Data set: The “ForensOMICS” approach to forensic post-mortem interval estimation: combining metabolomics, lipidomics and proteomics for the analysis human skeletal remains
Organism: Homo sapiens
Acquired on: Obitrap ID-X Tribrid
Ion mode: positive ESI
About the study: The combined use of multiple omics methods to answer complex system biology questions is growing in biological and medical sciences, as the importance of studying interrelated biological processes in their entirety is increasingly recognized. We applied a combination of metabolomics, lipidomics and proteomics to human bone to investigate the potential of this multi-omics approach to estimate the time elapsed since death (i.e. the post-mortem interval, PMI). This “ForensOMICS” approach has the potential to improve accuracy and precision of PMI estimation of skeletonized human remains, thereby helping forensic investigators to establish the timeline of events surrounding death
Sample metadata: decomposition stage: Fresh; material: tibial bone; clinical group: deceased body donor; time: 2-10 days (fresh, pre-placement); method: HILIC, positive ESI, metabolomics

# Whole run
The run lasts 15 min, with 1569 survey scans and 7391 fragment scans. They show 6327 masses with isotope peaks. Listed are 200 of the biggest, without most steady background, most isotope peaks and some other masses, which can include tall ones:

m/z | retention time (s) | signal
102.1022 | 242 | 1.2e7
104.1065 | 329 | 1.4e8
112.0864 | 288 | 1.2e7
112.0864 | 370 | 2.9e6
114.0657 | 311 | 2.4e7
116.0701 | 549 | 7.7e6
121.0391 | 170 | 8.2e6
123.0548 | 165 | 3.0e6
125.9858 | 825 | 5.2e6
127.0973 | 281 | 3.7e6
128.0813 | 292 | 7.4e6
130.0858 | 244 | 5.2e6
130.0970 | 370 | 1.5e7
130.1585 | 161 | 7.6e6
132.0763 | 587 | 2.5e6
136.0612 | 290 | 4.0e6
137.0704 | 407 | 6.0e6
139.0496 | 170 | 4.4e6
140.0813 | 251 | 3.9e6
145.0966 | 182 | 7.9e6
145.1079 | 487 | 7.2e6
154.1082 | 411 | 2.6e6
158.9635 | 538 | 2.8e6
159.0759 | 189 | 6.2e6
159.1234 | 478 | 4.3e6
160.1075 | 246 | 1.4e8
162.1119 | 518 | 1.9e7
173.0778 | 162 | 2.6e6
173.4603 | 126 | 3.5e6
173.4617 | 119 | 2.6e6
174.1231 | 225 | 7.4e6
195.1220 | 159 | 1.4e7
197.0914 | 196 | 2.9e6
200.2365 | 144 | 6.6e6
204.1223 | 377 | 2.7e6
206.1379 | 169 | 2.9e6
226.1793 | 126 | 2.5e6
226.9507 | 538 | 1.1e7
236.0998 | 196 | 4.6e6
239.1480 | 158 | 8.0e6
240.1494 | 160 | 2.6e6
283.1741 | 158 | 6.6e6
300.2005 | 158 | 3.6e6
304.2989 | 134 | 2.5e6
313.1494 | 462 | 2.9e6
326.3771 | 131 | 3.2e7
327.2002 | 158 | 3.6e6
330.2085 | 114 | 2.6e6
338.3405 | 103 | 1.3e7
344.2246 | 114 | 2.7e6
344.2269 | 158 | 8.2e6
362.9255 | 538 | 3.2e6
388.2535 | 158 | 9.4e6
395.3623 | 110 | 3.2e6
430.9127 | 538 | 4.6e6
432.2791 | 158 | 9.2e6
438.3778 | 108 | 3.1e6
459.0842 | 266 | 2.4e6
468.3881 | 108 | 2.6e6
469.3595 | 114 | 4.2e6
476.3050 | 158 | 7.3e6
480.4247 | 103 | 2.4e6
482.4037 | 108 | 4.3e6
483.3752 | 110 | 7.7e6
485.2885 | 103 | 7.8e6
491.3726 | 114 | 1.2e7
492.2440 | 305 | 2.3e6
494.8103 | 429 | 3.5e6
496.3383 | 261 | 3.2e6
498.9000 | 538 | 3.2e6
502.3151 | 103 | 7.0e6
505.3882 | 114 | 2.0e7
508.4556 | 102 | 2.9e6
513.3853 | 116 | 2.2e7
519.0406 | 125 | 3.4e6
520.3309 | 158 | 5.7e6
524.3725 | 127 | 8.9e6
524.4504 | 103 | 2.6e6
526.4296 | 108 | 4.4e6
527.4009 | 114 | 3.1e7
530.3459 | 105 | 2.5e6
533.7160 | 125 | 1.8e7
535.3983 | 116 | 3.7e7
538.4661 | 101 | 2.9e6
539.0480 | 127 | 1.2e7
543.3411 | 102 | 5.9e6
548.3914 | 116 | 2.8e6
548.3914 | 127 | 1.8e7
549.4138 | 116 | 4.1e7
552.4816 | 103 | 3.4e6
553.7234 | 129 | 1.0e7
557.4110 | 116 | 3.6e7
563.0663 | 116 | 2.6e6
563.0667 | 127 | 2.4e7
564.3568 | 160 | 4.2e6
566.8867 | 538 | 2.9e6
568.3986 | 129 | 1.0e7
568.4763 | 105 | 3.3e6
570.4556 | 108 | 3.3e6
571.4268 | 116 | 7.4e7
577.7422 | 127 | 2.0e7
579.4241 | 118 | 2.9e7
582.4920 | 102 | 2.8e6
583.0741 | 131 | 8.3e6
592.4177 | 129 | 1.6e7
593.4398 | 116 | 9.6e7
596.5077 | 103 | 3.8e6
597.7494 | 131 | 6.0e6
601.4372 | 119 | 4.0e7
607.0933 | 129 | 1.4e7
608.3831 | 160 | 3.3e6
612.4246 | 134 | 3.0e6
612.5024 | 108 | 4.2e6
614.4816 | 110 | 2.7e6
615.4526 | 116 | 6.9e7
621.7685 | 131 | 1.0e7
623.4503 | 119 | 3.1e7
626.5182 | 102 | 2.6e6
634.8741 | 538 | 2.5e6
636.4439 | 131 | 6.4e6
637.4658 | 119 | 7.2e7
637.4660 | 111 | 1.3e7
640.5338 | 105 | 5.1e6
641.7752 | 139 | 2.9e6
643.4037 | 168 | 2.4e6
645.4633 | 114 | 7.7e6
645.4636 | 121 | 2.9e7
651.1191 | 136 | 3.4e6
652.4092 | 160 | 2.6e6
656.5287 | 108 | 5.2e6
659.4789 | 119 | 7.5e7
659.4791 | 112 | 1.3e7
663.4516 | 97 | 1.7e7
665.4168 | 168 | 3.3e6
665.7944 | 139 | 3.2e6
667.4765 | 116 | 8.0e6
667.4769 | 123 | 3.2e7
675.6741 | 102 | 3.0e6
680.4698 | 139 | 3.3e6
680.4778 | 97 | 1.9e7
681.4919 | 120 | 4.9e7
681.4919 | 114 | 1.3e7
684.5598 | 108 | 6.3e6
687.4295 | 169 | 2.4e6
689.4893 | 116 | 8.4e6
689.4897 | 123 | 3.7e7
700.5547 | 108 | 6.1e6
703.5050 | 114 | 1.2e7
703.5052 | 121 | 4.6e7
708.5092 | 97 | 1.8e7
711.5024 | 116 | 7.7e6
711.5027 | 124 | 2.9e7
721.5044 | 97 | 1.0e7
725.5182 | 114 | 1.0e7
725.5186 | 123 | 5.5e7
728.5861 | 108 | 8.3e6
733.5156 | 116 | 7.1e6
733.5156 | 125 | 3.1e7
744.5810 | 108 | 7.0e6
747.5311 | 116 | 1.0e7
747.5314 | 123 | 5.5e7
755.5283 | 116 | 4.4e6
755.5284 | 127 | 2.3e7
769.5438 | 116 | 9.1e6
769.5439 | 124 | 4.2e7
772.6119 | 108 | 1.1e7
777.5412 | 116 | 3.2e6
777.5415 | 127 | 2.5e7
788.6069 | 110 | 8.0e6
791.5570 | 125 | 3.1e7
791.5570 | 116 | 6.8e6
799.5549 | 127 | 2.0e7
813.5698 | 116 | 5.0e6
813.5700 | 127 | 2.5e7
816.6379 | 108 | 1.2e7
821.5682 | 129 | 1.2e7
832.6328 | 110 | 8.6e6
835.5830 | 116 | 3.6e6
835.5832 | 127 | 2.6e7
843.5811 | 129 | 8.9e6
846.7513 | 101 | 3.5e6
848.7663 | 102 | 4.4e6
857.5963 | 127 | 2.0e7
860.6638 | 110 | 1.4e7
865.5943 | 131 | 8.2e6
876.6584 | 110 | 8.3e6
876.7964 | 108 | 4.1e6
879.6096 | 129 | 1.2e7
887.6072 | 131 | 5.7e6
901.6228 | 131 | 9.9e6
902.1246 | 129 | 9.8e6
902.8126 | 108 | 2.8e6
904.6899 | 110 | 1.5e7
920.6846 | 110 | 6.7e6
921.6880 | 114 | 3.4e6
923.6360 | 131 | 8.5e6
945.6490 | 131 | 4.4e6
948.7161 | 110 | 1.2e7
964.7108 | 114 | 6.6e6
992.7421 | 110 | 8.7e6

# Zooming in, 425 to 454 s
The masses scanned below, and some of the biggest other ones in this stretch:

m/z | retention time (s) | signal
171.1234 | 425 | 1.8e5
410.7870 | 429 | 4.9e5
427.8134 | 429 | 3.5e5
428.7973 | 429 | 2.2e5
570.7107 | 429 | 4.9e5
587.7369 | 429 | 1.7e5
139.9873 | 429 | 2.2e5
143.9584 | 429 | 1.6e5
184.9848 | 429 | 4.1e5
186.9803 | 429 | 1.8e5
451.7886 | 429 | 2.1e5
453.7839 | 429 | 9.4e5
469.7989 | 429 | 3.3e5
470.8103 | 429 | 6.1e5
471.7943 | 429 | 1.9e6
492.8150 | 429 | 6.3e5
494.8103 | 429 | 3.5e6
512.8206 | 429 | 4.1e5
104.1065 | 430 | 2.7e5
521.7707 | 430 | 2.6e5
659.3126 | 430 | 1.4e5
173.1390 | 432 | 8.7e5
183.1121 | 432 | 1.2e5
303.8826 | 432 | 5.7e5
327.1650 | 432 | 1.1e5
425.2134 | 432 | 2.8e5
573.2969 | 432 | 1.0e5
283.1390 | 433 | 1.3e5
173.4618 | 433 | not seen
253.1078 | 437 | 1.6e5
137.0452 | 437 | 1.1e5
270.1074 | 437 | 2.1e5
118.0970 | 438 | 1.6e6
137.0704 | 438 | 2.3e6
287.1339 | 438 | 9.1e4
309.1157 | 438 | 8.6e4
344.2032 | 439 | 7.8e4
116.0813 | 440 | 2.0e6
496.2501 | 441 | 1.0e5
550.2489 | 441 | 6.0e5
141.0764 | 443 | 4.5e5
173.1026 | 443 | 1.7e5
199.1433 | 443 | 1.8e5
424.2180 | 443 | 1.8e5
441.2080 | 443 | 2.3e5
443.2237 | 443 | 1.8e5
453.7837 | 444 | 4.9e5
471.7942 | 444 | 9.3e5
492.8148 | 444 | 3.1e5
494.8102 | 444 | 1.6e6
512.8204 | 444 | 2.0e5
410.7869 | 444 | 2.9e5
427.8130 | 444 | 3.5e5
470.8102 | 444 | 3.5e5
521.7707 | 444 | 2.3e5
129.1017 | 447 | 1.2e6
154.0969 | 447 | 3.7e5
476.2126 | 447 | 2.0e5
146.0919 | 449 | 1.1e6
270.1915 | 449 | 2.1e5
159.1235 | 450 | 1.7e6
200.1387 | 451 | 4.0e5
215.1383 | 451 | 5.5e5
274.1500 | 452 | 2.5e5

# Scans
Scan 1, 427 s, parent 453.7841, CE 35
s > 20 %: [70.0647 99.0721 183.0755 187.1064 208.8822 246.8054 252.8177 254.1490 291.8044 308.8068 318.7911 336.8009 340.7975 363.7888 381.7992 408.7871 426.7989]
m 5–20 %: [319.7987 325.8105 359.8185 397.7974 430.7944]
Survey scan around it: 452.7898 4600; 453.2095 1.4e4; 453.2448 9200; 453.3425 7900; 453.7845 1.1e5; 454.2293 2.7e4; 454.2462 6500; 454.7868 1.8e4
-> Reads as inorganic or metal-containing ion.

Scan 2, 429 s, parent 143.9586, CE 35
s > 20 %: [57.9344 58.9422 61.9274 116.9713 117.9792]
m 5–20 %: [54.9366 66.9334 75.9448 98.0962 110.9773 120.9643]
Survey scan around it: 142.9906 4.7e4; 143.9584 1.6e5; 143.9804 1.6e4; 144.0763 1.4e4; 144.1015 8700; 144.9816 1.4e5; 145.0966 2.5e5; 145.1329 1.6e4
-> Reads as inorganic or metal-containing ion.

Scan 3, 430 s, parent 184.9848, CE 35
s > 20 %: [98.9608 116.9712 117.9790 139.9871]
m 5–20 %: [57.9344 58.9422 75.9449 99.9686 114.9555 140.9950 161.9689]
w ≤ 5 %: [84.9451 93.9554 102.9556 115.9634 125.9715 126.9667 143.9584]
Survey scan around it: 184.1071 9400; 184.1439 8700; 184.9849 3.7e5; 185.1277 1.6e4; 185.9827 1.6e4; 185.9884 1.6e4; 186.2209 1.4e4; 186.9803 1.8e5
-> Reads as inorganic or metal-containing ion.

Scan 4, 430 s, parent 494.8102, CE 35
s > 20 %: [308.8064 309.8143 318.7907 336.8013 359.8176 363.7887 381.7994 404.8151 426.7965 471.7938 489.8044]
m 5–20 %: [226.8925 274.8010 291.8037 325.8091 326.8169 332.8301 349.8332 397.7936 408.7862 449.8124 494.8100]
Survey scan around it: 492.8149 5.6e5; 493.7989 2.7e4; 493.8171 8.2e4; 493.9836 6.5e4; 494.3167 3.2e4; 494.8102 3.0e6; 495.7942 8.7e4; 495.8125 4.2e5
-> Reads as inorganic or metal-containing ion.

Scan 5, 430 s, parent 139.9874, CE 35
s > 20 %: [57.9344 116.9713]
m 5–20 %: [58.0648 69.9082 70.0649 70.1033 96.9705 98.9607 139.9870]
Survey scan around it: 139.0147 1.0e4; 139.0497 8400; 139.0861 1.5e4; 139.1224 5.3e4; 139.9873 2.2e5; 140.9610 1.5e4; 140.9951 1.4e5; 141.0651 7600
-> Reads as inorganic or metal-containing ion.

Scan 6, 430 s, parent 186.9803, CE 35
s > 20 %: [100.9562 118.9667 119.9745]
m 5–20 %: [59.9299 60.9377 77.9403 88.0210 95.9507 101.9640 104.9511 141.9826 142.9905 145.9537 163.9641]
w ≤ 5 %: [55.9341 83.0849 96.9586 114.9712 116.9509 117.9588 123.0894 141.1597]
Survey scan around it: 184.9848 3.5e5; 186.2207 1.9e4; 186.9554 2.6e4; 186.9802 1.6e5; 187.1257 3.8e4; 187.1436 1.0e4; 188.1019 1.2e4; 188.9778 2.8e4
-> Reads as inorganic or metal-containing ion.

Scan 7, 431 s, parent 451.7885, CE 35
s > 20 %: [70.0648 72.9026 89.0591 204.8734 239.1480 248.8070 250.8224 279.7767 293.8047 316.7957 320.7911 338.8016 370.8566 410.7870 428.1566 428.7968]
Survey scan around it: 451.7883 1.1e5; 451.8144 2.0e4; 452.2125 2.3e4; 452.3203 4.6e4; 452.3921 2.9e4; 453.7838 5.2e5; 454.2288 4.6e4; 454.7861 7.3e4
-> Reads as inorganic or metal-containing ion. The spectrum may be mixed.

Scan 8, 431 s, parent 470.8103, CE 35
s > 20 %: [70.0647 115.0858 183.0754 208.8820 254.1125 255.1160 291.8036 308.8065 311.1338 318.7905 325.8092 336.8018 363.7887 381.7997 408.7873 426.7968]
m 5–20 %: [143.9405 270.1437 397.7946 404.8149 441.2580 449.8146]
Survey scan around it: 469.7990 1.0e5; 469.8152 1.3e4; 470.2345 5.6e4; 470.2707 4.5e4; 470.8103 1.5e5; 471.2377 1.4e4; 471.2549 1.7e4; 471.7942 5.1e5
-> Reads as inorganic or metal-containing ion.

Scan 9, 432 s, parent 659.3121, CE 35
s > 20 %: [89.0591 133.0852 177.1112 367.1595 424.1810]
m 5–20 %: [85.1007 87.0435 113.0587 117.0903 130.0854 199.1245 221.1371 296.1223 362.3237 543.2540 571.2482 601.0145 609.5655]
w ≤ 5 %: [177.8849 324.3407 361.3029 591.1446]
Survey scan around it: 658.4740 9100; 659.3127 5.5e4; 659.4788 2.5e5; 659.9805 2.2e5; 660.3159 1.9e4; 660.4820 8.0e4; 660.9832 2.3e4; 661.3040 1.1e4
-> Unknown. The spectrum may be mixed.

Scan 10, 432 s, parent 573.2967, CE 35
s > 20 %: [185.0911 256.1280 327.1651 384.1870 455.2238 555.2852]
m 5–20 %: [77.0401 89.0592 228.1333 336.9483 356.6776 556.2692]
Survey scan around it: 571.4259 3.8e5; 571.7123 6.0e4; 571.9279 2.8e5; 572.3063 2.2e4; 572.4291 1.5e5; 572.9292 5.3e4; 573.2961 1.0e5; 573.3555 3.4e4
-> Precursor loses NH3 to 556.2692, H2O to 555.2852.

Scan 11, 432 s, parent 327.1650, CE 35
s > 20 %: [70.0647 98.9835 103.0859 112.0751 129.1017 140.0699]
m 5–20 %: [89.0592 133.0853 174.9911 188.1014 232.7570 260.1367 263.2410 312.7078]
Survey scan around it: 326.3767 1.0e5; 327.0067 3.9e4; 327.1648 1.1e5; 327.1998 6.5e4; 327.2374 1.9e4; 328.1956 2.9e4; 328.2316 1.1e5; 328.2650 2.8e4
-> Unassigned. The spectrum may be mixed.

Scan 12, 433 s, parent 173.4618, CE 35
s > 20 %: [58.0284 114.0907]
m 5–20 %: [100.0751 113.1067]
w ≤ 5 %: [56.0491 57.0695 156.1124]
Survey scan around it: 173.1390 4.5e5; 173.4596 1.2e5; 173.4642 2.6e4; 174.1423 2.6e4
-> No confident match or formula. The spectrum may be mixed.

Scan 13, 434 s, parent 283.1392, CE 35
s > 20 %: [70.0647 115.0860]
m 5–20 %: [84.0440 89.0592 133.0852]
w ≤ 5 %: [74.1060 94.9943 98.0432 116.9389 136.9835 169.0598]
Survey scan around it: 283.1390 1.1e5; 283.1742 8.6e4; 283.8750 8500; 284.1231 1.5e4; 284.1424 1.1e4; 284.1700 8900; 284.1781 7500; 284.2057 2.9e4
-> Likely formula C12H18N4O4 ([M+H]+, ion C12H19N4O4+).
Ranked candidates for C12H18N4O4 [M+H]+: NC(=O)C1CCCN1C(=O)CNC(=O)C1CCC(=O)N1 21%; not listed 79%
Peak assignments: 169.0598 = C7H9N2O3+; 133.0852 = C6H13O3+; 115.0860 = C5H11N2O+; 89.0592 = C4H9O2+; 84.0440 = C4H6NO+; 70.0647 = C4H8N+

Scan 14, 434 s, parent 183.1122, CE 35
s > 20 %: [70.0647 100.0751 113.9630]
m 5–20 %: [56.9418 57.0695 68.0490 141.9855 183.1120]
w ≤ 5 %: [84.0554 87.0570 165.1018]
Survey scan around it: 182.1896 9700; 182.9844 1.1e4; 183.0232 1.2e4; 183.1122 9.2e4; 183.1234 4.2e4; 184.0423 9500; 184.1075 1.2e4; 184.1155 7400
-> Tentative composition C9H15N2O2+.
Peak assignments: 183.1120 = precursor; 165.1018 = C9H13N2O+ (loss of H2O); 100.0751 = C5H10NO+ (loss of C4H5NO); 70.0647 = C4H8N+; 68.0490 = C4H6N+; 57.0695 = C4H9+

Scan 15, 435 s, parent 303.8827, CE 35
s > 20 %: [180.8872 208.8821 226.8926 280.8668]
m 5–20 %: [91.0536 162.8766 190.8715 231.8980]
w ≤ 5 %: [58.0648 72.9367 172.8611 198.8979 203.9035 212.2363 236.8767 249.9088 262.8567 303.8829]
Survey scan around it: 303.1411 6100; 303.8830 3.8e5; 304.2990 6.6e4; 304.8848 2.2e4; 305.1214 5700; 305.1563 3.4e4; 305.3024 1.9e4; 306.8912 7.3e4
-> Reads as inorganic or metal-containing ion.

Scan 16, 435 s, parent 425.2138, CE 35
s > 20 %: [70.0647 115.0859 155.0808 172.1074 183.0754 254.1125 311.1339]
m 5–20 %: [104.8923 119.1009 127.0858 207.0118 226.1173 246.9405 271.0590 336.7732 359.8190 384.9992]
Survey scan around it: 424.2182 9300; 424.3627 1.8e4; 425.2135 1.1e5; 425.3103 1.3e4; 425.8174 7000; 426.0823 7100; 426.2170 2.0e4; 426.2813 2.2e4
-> Likely formula C18H28N6O6 ([M+H]+, ion C18H29N6O6+).
Peak assignments: 311.1339 = C13H19N4O5+; 254.1125 = C11H16N3O4+; 226.1173 = C10H16N3O3+; 183.0754 = C8H11N2O3+; 172.1074 = C7H14N3O2+; 155.0808 = C7H11N2O2+; 127.0858 = C6H11N2O+; 115.0859 = C5H11N2O+; 70.0647 = C4H8N+

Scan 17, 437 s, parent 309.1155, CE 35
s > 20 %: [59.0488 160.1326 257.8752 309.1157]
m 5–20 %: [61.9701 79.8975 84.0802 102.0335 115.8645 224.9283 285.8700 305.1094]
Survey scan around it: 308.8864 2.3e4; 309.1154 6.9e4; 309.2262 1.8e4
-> Tentative composition C11H18N4NaO5+. Another ion of the same compound would help confirm this.

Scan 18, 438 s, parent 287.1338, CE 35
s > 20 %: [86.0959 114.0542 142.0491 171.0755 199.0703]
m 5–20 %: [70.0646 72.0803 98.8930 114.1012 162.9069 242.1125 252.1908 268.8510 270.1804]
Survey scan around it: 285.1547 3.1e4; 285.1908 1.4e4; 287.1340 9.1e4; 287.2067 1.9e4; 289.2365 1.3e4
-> Tentative composition C11H19N4O5+. Class: Carboxylic acids and derivatives.
Peak assignments: 242.1125 = C10H16N3O4+ (loss of CH3NO); 199.0703 = C8H11N2O4+ (loss of C3H8N2O); 171.0755 = C7H11N2O3+; 142.0491 = C6H8NO3+; 114.1012 = C5H12N3+; 114.0542 = C5H8NO2+; 86.0959 = C5H12N+; 72.0803 = C4H10N+; 70.0646 = C4H8N+

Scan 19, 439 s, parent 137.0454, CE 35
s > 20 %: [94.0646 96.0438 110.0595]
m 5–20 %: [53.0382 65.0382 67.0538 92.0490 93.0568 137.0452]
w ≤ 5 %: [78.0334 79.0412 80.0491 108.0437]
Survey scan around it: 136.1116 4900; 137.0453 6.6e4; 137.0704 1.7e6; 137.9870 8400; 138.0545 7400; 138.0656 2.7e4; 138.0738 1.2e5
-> Likely formula C5H4N4O ([M+H]+, ion C5H5N4O+). The spectrum may be mixed.

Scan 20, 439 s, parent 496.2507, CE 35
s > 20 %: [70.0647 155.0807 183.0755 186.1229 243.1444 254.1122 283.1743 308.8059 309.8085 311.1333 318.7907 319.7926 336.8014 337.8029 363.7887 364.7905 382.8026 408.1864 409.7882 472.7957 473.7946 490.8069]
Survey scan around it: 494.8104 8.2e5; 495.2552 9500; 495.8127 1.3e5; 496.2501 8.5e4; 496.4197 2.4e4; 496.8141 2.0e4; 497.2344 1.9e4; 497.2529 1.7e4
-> No annotation. The spectrum may be mixed.

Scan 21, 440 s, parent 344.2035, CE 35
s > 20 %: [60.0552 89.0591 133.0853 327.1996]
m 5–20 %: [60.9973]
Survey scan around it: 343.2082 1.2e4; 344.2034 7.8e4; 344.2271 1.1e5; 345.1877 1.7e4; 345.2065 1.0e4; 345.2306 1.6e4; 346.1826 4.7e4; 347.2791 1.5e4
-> No confident match or formula. The spectrum may be mixed.

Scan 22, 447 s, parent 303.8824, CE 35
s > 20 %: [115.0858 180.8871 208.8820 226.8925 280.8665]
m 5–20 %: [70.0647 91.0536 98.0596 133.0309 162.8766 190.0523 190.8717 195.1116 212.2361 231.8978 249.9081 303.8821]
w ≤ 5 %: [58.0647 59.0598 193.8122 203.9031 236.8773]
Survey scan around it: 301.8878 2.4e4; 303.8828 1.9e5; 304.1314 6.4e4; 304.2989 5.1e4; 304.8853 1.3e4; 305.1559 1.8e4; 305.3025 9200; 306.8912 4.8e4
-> Reads as inorganic or metal-containing ion.

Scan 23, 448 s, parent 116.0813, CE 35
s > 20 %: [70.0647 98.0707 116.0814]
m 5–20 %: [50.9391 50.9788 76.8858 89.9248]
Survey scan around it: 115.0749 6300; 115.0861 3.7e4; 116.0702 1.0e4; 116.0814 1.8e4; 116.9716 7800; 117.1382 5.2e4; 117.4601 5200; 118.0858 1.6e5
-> Likely formula C4H9N3O ([M+H]+, ion C4H10N3O+). The spectrum may be mixed.

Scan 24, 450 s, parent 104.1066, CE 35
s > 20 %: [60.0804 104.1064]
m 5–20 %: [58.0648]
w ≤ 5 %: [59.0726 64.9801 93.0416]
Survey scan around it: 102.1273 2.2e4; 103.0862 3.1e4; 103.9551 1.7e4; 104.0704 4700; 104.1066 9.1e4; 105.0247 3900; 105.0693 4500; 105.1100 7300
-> Tentatively Choline, C[N+](C)(C)CCO (C5H14NO, [M]+).
Ranked candidates for C5H14NO [M]+: Choline, C[N+](C)(C)CCO 58%; not listed 42%
Peak assignments: 104.1064 = precursor; 60.0804 = C3H10N+ (loss of C2H4O); 58.0648 = C3H8N+ (loss of C2H6O)

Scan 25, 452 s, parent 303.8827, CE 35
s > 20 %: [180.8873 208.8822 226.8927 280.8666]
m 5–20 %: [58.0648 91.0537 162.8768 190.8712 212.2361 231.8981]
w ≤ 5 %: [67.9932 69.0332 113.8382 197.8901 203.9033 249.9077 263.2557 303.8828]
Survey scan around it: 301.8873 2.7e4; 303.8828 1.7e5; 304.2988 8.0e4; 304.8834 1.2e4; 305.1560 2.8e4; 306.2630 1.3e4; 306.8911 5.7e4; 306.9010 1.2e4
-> Reads as inorganic or metal-containing ion.

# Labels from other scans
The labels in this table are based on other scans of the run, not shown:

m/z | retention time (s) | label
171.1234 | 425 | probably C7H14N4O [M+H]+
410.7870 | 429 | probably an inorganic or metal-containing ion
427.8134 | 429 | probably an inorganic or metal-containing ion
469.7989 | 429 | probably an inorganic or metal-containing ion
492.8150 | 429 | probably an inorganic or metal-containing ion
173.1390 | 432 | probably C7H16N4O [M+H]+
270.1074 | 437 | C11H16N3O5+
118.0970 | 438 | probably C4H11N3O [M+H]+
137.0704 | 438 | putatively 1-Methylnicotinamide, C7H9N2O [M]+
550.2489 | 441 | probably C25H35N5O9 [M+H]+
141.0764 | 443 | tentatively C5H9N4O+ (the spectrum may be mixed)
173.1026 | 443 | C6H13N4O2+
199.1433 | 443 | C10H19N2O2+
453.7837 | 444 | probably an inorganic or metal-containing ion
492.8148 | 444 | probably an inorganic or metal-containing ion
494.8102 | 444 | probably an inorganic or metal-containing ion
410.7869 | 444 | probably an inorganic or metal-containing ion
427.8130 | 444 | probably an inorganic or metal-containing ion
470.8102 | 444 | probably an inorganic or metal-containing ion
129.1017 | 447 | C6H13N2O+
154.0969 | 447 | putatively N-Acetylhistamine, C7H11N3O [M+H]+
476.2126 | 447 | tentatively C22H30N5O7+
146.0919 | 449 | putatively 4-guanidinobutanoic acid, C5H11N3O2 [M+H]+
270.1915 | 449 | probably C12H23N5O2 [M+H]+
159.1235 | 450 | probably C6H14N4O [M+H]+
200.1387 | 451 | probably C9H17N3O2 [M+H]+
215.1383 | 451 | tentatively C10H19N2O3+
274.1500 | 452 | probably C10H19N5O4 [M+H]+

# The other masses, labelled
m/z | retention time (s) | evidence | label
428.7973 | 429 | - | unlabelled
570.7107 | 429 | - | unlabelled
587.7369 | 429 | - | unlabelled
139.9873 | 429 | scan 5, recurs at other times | probably an inorganic or metal-containing ion (perhaps background, or a peak's tail)
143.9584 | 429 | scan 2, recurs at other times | probably an inorganic or metal-containing ion (perhaps background, or a peak's tail)
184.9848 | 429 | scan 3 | probably an inorganic or metal-containing ion
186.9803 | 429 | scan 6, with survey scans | probably an isotope peak of 184.9848
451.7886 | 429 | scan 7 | probably an inorganic or metal-containing ion
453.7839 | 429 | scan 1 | probably an inorganic or metal-containing ion
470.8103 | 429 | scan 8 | probably an inorganic or metal-containing ion
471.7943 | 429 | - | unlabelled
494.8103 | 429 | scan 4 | probably an inorganic or metal-containing ion
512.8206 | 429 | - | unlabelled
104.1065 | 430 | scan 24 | tentatively Choline, C5H14NO [M]+
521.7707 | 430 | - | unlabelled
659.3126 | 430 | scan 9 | unlabelled
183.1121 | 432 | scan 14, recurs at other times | tentatively C9H15N2O2+ (perhaps background, or a peak's tail)
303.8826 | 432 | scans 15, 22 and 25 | probably an inorganic or metal-containing ion
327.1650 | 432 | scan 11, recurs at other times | unlabelled (perhaps background, or a peak's tail)
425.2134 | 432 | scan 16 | probably C18H28N6O6 [M+H]+
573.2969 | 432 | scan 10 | unlabelled
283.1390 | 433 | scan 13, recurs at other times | probably C12H18N4O4 [M+H]+ (perhaps background, or a peak's tail)
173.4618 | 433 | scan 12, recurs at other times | unlabelled (perhaps background, or a peak's tail)
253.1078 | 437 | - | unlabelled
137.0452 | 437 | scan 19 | probably C5H4N4O [M+H]+ (the spectrum may be mixed)
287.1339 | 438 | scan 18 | tentatively C11H19N4O5+
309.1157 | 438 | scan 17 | tentatively C11H18N4NaO5+
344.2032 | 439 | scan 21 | unlabelled
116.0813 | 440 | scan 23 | probably C4H9N3O [M+H]+ (the spectrum may be mixed)
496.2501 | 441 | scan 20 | unlabelled
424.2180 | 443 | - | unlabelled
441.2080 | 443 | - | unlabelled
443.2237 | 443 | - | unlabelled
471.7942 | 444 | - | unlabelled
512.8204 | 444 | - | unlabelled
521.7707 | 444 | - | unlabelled